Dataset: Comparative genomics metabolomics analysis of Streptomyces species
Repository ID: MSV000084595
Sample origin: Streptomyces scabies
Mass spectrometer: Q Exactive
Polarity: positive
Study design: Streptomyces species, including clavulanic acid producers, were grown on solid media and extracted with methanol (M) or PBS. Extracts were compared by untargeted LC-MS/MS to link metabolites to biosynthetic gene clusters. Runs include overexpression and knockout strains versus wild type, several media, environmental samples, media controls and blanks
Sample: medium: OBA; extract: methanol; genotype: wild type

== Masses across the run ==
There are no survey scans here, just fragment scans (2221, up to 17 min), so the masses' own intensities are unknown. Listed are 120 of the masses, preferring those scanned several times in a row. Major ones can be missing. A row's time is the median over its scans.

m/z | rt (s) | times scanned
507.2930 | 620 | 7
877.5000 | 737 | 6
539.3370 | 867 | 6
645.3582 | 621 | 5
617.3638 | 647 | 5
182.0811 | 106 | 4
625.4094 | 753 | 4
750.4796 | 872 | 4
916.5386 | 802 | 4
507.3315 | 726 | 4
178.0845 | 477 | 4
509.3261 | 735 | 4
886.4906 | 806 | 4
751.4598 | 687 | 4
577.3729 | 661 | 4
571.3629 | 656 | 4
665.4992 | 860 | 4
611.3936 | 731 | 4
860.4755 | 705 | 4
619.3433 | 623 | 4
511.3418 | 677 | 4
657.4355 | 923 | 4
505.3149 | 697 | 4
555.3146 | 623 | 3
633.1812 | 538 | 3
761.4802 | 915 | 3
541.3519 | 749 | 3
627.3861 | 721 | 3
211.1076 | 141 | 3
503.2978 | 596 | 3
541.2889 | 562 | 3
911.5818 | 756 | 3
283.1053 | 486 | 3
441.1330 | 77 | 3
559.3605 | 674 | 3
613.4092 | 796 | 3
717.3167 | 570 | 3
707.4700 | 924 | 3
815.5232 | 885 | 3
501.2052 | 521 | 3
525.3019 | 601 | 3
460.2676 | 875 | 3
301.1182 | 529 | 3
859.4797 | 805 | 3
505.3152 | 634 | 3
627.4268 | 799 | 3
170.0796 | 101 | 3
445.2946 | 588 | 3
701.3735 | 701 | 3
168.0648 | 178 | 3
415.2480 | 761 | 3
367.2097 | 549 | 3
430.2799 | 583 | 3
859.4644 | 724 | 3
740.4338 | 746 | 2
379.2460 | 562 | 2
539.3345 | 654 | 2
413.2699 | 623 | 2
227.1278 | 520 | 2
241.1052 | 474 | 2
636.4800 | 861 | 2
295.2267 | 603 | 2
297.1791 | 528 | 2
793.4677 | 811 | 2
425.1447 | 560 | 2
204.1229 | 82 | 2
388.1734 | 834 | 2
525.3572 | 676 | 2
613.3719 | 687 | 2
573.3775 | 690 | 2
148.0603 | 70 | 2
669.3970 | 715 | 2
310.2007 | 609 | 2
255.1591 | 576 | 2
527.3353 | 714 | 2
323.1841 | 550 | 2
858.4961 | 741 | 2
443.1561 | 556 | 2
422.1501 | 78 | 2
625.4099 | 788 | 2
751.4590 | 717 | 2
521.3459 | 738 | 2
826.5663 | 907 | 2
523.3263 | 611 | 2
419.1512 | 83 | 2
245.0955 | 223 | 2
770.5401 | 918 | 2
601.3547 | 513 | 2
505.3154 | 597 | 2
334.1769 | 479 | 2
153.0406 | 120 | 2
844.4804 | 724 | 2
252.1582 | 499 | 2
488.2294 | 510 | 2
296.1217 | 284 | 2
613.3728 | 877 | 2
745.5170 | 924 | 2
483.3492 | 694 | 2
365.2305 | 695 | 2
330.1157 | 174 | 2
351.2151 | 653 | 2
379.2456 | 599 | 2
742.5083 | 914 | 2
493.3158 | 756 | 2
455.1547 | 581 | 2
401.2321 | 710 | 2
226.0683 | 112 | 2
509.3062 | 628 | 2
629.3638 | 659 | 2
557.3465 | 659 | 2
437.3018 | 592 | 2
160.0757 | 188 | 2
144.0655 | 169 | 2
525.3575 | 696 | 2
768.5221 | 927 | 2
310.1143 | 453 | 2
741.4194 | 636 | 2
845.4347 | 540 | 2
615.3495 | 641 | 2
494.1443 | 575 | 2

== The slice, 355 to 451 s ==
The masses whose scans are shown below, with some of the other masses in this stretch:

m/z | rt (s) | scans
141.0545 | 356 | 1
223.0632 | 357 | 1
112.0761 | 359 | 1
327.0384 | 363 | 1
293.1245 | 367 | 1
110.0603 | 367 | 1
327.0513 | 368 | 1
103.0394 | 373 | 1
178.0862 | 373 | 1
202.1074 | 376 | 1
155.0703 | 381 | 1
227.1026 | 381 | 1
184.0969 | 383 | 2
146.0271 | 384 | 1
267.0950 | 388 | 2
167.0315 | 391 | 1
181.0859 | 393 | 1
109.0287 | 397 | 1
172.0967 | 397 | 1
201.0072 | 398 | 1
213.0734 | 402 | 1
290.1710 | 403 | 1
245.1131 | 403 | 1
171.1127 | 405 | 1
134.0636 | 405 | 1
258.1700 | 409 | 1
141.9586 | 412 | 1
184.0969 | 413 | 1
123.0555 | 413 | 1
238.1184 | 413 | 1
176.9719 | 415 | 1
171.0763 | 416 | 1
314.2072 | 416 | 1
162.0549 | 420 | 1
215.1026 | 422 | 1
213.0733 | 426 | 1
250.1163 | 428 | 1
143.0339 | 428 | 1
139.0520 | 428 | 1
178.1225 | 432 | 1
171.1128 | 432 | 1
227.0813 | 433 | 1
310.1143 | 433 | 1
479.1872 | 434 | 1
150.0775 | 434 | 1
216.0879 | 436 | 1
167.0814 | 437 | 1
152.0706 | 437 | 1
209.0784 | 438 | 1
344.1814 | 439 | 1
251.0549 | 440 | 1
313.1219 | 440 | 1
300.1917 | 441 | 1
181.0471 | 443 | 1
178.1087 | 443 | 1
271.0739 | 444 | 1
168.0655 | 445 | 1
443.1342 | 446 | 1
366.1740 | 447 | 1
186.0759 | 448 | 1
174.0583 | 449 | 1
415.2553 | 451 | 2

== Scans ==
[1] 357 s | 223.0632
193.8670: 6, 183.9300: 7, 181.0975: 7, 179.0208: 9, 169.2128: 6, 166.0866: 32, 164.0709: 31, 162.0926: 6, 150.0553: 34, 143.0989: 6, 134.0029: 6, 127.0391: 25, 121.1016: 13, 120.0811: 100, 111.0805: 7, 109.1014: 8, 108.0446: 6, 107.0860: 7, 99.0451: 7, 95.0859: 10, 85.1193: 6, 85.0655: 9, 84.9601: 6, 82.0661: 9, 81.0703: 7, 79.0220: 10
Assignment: Fragments with one fitting formula: 120.0811 C8H10N+, 111.0805 C7H11O+, 108.0446 C6H6NO+, 107.0860 C8H11+, 95.0859 C7H11+, 81.0703 C6H9+.

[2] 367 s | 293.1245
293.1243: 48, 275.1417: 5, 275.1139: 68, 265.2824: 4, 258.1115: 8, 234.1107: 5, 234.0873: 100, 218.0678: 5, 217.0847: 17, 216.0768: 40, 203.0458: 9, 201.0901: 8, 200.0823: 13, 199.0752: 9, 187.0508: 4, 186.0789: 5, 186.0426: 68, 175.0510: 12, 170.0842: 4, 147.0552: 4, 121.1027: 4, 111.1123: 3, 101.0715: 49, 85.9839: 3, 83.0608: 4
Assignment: Ion C13H17N4O4+, likely [M+H]+ of C13H16N4O4; structure open. Confidence 0.87.
Annotated peaks:
- 101.0715: C4H9N2O+
- 147.0552: C8H7N2O+
- 175.0510: C9H7N2O2+
- 186.0426: C10H6N2O2+•
- 187.0508: C10H7N2O2+
- 200.0823: C11H10N3O+
- 203.0458: C10H7N2O3+
- 216.0768: C11H10N3O2+
- 217.0847: C11H11N3O2+•
- 234.0873: C11H12N3O3+
- 275.1139: C13H15N4O3+
- 293.1243: precursor

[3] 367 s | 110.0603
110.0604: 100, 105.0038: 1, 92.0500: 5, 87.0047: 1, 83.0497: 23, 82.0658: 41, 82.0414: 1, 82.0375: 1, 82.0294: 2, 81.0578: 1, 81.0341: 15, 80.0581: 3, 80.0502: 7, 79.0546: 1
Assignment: Ion formula C6H8NO+; adduct and structure open. Confidence 1.00.
Annotated peaks:
- 80.0502: C5H6N+
- 81.0341: C5H5O+
- 82.0294: C4H4NO+
- 82.0658: C5H8N+
- 83.0497: C5H7O+
- 92.0500: C6H6N+
- 110.0604: precursor

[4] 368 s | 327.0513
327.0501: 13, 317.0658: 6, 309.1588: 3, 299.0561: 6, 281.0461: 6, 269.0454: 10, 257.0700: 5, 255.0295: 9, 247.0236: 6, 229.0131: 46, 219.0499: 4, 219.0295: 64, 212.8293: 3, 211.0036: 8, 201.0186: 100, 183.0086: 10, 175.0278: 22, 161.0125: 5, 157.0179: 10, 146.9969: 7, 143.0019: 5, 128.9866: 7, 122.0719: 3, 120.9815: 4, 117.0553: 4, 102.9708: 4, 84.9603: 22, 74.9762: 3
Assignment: Likely metal adduct ion. Confidence 0.68.

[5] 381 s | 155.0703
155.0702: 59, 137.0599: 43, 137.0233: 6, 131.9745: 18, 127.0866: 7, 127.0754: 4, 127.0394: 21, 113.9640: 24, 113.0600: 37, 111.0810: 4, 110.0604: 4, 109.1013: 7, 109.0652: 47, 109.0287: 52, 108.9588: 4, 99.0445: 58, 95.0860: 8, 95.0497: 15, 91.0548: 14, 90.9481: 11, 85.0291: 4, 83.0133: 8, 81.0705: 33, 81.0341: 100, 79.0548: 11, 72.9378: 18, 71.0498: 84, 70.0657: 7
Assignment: Ion formula C8H11O3+; adduct and structure open. Confidence 0.99.
Annotated peaks:
- 71.0498: C4H7O+
- 79.0548: C6H7+
- 81.0341: C5H5O+
- 81.0705: C6H9+
- 83.0133: C4H3O2+
- 91.0548: C7H7+
- 95.0497: C6H7O+
- 99.0445: C5H7O2+
- 109.0287: C6H5O2+
- 109.0652: C7H9O+
- 111.0810: C7H11O+
- 113.0600: C6H9O2+
- 127.0394: C6H7O3+
- 127.0754: C7H11O2+
- 137.0599: C8H9O2+
- 155.0702: precursor

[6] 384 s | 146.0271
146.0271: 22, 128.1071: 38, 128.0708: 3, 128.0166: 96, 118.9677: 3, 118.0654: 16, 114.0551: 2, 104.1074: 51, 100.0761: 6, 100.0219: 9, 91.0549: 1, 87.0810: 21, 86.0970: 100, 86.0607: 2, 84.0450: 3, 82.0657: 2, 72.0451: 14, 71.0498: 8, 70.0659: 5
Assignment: Ion formula probably C5H8NO2S+. This spectrum alone may not be enough to confirm it. Much of the strong signal is not assigned to this ion.

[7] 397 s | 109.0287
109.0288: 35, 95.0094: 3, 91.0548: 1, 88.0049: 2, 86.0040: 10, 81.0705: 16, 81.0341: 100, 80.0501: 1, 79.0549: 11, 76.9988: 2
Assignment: Ion formula C6H5O2+; adduct and structure open. A better scan would help confirm this. Confidence 0.95.
Annotated peaks:
- 81.0341: C5H5O+
- 109.0288: precursor

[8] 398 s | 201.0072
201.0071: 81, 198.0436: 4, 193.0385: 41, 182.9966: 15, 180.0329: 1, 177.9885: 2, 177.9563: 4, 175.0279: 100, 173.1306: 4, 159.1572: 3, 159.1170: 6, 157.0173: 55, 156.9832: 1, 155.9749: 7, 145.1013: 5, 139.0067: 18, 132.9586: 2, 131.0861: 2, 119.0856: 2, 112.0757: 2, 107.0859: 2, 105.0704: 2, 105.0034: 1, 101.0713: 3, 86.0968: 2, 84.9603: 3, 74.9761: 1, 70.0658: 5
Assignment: Losses from the precursor: H2O to 182.9966, CO2 to 157.0173.

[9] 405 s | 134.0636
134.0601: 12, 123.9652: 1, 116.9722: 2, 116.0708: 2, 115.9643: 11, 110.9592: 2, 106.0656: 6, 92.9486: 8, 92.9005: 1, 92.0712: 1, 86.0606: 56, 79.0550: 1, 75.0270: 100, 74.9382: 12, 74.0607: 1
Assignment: [M+H]+ of C5H11NOS; best candidate, uncertain: N-(2-methylsulfanylethyl)acetamide, CSCCNC(C)=O. Confidence 0.56.
Annotated peaks:
- 75.0270: C3H7S+
- 86.0606: C4H8NO+
Ranked candidates for C5H11NOS [M+H]+:
- N-(2-methylsulfanylethyl)acetamide, CSCCNC(C)=O: 56%
- something else: 44%

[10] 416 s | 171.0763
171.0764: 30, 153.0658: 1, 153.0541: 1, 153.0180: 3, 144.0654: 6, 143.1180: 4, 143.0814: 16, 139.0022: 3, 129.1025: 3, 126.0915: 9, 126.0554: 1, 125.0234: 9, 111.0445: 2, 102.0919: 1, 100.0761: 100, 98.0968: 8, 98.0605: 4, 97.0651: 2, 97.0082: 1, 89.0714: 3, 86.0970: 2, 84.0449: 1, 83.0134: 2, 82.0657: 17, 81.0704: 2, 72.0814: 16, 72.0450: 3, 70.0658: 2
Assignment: Ion C7H11N2O3+, likely [M+H]+ of C7H10N2O3; structure open. Confidence 0.86.
Annotated peaks:
- 72.0814: C4H10N+
- 82.0657: C5H8N+
- 100.0761: C5H10NO+
- 125.0234: C6H5O3+
- 143.0814: C6H11N2O2+
- 144.0654: C6H10NO3+
- 171.0764: precursor
Ranked candidates for C7H10N2O3 [M+H]+:
- O=C1NC(=O)N2CCC(O)CC12: 10%
- something else: 90%

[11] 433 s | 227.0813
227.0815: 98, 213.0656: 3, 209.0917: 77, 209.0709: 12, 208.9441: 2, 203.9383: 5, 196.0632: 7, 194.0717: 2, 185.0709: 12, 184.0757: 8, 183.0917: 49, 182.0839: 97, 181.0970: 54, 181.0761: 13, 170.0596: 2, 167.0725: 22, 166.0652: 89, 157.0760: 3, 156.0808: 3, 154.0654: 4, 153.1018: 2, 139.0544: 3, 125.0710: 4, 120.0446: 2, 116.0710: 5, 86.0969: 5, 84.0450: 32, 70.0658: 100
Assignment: Ion C13H11N2O2+, likely [M+H]+ of C13H10N2O2; structure open. Confidence 0.97. Likely class: Indoles and derivatives.
Annotated peaks:
- 84.0450: C4H6NO+
- 166.0652: C12H8N+
- 167.0725: C12H9N+•
- 181.0761: C12H9N2+
- 182.0839: C12H10N2+•
- 183.0917: C12H11N2+
- 184.0757: C12H10NO+
- 185.0709: C11H9N2O+
- 209.0709: C13H9N2O+
- 227.0815: precursor
Ranked candidates for C13H10N2O2 [M+H]+:
- 3,6-dihydroazepino[4,5-b]indole-9-carboxylic acid, O=C(O)c1ccc2[nH]c3c(c2c1)C=CNC=C3: 14%
- Nc1ccc2[nH]c3ccc(C(=O)O)cc3c2c1 (in silico): 7%
- 7-amino-9H-carbazole-2-carboxylic acid, Nc1ccc2c(c1)[nH]c1cc(C(=O)O)ccc12: 6%
- 1-amino-9H-carbazole-3-carboxylic acid, Nc1cc(C(=O)O)cc2c1[nH]c1ccccc12: 5%
- something else: 68%

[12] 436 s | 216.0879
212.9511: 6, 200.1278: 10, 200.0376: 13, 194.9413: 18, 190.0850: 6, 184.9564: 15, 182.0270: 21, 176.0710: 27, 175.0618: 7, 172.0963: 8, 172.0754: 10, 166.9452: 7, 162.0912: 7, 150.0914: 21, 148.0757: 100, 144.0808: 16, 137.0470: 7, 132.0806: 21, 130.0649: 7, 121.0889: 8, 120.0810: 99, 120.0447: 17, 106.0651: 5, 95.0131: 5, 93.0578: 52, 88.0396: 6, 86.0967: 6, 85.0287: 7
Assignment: Fragments with one fitting formula: 162.0912 C10H12NO+, 150.0914 C9H12NO+, 148.0757 C9H10NO+, 144.0808 C10H10N+, 120.0810 C8H10N+, 106.0651 C7H8N+, 88.0396 C3H6NO2+, 86.0967 C5H12N+, 85.0287 C4H5O2+.

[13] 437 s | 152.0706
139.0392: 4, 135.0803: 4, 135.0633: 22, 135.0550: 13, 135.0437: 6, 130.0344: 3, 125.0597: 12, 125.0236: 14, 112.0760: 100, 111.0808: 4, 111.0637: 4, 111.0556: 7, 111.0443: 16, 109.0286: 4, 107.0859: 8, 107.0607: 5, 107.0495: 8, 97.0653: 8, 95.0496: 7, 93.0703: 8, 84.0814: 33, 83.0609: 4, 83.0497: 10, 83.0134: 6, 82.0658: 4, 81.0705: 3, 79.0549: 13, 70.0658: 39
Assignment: Ion formula C8H10NO2+; adduct and structure open. Confidence 0.98.
Annotated peaks:
- 70.0658: C4H8N+
- 79.0549: C6H7+
- 82.0658: C5H8N+
- 83.0134: C4H3O2+
- 83.0497: C5H7O+
- 93.0703: C7H9+
- 95.0496: C6H7O+
- 97.0653: C6H9O+
- 107.0495: C7H7O+
- 109.0286: C6H5O2+
- 111.0443: C6H7O2+
- 125.0597: C7H9O2+
- 135.0437: C8H7O2+

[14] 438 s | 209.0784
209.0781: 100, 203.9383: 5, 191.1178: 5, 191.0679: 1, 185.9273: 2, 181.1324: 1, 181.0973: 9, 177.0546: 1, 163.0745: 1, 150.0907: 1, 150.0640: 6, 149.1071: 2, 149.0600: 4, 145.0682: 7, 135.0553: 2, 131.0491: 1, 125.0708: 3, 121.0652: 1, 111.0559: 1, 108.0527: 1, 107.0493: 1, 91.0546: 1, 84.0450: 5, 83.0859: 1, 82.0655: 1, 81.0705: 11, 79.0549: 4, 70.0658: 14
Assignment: Fragments with one fitting formula: 83.0859 C6H11+.

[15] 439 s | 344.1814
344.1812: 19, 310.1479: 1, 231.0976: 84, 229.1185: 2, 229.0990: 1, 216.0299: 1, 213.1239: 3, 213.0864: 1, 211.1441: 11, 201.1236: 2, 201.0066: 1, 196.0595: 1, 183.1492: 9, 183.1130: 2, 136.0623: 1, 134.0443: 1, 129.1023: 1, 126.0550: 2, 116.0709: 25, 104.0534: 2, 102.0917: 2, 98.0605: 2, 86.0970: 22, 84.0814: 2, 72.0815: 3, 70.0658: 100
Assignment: Ion C15H26N3O6+, likely [M+H]+ of C15H25N3O6; structure open. Confidence 0.98.
Annotated peaks:
- 70.0658: C4H8N+
- 86.0970: C5H12N+
- 116.0709: C5H10NO2+
- 183.1492: C10H19N2O+
- 211.1441: C11H19N2O2+
- 231.0976: C9H15N2O5+
- 344.1812: precursor
Ranked candidates for C15H25N3O6 [M+H]+:
- Ile-Asp-Pro, CCC(C)C(N)C(=O)NC(CC(=O)O)C(=O)N1CCCC1C(=O)O: 49%
- Leu-Asp-Pro, CC(C)CC(N)C(=O)NC(CC(=O)O)C(=O)N1CCCC1C(=O)O: 11%
- something else: 40%

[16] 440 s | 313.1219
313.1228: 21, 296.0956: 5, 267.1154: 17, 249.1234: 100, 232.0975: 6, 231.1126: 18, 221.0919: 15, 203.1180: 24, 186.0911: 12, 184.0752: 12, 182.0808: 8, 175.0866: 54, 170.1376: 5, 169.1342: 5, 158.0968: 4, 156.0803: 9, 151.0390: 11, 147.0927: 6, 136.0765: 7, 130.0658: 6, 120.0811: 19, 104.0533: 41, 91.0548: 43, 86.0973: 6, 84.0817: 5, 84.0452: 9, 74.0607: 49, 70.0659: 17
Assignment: Ion C14H21N2O4S+, likely [M+H]+ of C14H20N2O4S; structure open. Confidence 0.96. Likely class: Carboxylic acids and derivatives.
Annotated peaks:
- 70.0659: C4H8N+
- 74.0607: C3H8NO+
- 84.0452: C4H6NO+
- 84.0817: C5H10N+
- 86.0973: C5H12N+
- 91.0548: C7H7+
- 104.0533: C4H10NS+
- 120.0811: C8H10N+
- 130.0658: C9H8N+
- 136.0765: C8H10NO+
- 147.0927: C9H11N2+
- 151.0390: C8H7O3+
- 156.0803: C11H10N+
- 158.0968: C11H12N+
- 169.1342: C9H17N2O+
- 175.0866: C10H11N2O+
- 182.0808: C9H12NO3+
- 184.0752: C12H10NO+
- 186.0911: C12H12NO+
- 203.1180: C12H15N2O+
- 221.0919: C11H13N2O3+
- 231.1126: C13H15N2O2+
- 232.0975: C13H14NO3+
- 249.1234: C13H17N2O3+
- 296.0956: C14H18NO4S+
- 313.1228: precursor
Ranked candidates for C14H20N2O4S [M+H]+:
- CS(=O)CCC(N)C(=O)NC(Cc1ccccc1)C(=O)O (in silico): 22%
- something else: 78%

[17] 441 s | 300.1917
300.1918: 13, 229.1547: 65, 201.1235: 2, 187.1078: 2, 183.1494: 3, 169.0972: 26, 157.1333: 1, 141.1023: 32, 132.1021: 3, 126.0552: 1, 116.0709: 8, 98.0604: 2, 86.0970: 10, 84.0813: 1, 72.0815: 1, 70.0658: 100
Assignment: Ion C14H26N3O4+, likely [M+H]+ of C14H25N3O4; structure open. Confidence 1.00.
Annotated peaks:
- 70.0658: C4H8N+
- 86.0970: C5H12N+
- 116.0709: C5H10NO2+
- 141.1023: C7H13N2O+
- 169.0972: C8H13N2O2+
- 229.1547: C11H21N2O3+
- 300.1918: precursor
Ranked candidates for C14H25N3O4 [M+H]+:
- Ala-Pro-Ile, CCC(C)C(NC(=O)C1CCCN1C(=O)C(C)N)C(=O)O: 48%
- Ala-Pro-Leu, CC(C)CC(NC(=O)C1CCCN1C(=O)C(C)N)C(=O)O: 12%
- something else: 40%

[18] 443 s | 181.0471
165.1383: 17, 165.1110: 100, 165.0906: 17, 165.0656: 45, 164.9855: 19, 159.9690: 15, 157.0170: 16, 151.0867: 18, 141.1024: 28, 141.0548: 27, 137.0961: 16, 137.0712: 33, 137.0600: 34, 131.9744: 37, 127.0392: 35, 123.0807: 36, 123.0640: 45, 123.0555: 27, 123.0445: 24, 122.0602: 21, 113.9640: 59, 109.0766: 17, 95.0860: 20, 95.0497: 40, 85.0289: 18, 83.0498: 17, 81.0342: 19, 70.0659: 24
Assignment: Fragments with one fitting formula: 141.0548 C7H9O3+, 127.0392 C6H7O3+, 123.0555 C6H7N2O+, 95.0497 C6H7O+, 85.0289 C4H5O2+, 83.0498 C5H7O+.

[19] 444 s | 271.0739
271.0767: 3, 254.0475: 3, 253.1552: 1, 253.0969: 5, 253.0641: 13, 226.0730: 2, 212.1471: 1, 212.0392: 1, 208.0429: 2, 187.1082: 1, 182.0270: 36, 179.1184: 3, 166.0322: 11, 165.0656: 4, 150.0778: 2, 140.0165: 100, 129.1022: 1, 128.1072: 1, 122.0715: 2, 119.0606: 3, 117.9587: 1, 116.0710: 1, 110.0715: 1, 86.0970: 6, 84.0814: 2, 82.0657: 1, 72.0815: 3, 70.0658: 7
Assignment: [M+H]+ of C11H14N2O4S; best candidate, uncertain: 3-(Cystein-S-yl)paracetamol, CC(=O)Nc1ccc(O)c(SCC(N)C(=O)O)c1. Confidence 0.63.
Annotated peaks:
- 70.0658: C4H8N+
- 86.0970: C5H12N+
- 140.0165: C6H6NOS+
- 165.0656: C8H9N2O2+
- 166.0322: C8H8NOS+
- 182.0270: C8H8NO2S+
- 253.0641: C11H13N2O3S+
- 271.0767: precursor
Ranked candidates for C11H14N2O4S [M+H]+:
- 3-(Cystein-S-yl)paracetamol, CC(=O)Nc1ccc(O)c(SCC(N)C(=O)O)c1: 63%
- CC(=O)Nc1ccc(O)cc1SCC(N)C(=O)O: 3%
- something else: 34%

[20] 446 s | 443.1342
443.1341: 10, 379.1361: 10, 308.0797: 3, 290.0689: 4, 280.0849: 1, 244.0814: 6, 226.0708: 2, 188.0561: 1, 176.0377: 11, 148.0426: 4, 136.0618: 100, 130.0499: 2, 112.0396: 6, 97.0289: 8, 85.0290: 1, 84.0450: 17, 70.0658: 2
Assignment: Ranked ion formulas (unconfirmed): C16H23N6O7S+, score 0.40. Fragments with one fitting formula: 136.0618 C5H6N5+, 112.0396 C5H6NO2+, 97.0289 C5H5O2+, 84.0450 C4H6NO+.

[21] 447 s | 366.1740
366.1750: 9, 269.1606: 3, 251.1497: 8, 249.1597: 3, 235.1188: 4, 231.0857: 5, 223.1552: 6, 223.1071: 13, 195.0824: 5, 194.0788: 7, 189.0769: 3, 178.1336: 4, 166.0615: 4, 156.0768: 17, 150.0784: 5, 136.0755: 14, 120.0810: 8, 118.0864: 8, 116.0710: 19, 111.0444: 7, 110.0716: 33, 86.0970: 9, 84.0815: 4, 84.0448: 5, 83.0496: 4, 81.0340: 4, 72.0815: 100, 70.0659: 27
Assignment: Fragments with one fitting formula: 156.0768 C6H10N3O2+, 136.0755 C8H10NO+, 120.0810 C8H10N+, 118.0864 C5H12NO2+, 116.0710 C5H10NO2+, 111.0444 C6H7O2+, 110.0716 C5H8N3+, 86.0970 C5H12N+.

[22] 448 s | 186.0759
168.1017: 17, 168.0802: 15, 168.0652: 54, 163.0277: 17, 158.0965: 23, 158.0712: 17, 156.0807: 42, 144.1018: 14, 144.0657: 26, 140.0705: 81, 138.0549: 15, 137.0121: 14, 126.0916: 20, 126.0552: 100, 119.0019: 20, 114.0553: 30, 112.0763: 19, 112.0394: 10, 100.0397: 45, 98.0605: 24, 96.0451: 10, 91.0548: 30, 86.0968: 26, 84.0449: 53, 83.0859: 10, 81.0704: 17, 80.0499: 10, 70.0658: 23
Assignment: Ion formula C8H12NO4+; adduct and structure open. Confidence 0.99.
Annotated peaks:
- 70.0658: C4H8N+
- 80.0499: C5H6N+
- 81.0704: C6H9+
- 83.0859: C6H11+
- 84.0449: C4H6NO+
- 86.0968: C5H12N+
- 91.0548: C7H7+
- 96.0451: C5H6NO+
- 98.0605: C5H8NO+
- 100.0397: C4H6NO2+
- 112.0394: C5H6NO2+
- 112.0763: C6H10NO+
- 114.0553: C5H8NO2+
- 126.0552: C6H8NO2+
- 138.0549: C7H8NO2+
- 140.0705: C7H10NO2+
- 144.0657: C6H10NO3+
- 168.0652: C8H10NO3+

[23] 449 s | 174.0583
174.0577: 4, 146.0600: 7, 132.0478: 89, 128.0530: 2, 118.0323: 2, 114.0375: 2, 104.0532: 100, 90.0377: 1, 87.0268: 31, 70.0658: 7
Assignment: Ion formula C7H12NO2S+; adduct and structure open. Confidence 1.00.
Annotated peaks:
- 70.0658: C4H8N+
- 87.0268: C4H7S+
- 104.0532: C4H10NS+
- 132.0478: C5H10NOS+
- 174.0577: precursor

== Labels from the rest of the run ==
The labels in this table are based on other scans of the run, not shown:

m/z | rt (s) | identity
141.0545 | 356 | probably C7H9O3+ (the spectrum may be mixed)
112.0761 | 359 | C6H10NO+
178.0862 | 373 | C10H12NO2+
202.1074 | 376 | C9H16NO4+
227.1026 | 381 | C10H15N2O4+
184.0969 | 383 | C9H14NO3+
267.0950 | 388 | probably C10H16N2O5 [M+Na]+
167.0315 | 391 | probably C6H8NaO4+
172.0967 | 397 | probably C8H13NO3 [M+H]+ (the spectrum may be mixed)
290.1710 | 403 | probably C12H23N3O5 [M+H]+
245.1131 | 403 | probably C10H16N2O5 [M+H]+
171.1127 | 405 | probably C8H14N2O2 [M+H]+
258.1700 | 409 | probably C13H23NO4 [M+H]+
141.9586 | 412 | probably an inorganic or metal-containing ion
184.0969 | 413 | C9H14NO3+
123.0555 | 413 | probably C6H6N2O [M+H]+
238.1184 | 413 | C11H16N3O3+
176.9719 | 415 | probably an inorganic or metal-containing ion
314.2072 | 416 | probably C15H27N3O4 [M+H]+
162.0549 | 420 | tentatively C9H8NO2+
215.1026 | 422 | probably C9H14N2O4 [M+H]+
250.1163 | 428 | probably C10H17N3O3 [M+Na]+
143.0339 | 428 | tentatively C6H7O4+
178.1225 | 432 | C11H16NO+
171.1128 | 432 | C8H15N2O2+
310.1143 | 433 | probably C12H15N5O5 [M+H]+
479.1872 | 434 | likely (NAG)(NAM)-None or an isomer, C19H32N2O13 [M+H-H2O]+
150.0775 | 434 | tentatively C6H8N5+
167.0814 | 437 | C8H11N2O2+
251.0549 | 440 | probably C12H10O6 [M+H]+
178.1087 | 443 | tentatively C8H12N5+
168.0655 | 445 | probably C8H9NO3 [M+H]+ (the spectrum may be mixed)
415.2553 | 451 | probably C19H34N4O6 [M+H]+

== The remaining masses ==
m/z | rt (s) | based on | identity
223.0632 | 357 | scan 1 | not assigned
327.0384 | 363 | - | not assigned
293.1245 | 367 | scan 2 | probably C13H16N4O4 [M+H]+
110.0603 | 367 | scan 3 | C6H8NO+
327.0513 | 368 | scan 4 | probably a metal adduct ion
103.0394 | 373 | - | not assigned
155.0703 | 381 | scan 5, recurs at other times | C8H11O3+ (perhaps background, or a peak's tail)
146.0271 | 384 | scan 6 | tentatively C5H8NO2S+ (the spectrum may be mixed)
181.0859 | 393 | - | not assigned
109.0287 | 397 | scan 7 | probably C6H5O2+
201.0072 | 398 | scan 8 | not assigned
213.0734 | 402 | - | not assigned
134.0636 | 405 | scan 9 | tentatively N-(2-methylsulfanylethyl)acetamide, C5H11NOS [M+H]+
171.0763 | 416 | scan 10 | probably C7H10N2O3 [M+H]+
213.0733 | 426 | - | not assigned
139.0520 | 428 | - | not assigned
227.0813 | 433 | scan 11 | probably C13H10N2O2 [M+H]+
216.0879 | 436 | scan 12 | not assigned
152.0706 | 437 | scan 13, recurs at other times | C8H10NO2+ (perhaps background, or a peak's tail)
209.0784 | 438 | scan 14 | not assigned
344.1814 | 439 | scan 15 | probably C15H25N3O6 [M+H]+
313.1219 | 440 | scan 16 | probably C14H20N2O4S [M+H]+
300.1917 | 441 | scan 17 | probably C14H25N3O4 [M+H]+
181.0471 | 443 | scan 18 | not assigned
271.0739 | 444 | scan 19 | tentatively 3-(Cystein-S-yl)paracetamol, C11H14N2O4S [M+H]+
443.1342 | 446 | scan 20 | not assigned
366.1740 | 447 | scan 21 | not assigned
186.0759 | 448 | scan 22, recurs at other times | C8H12NO4+ (perhaps background, or a peak's tail)
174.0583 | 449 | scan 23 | C7H12NO2S+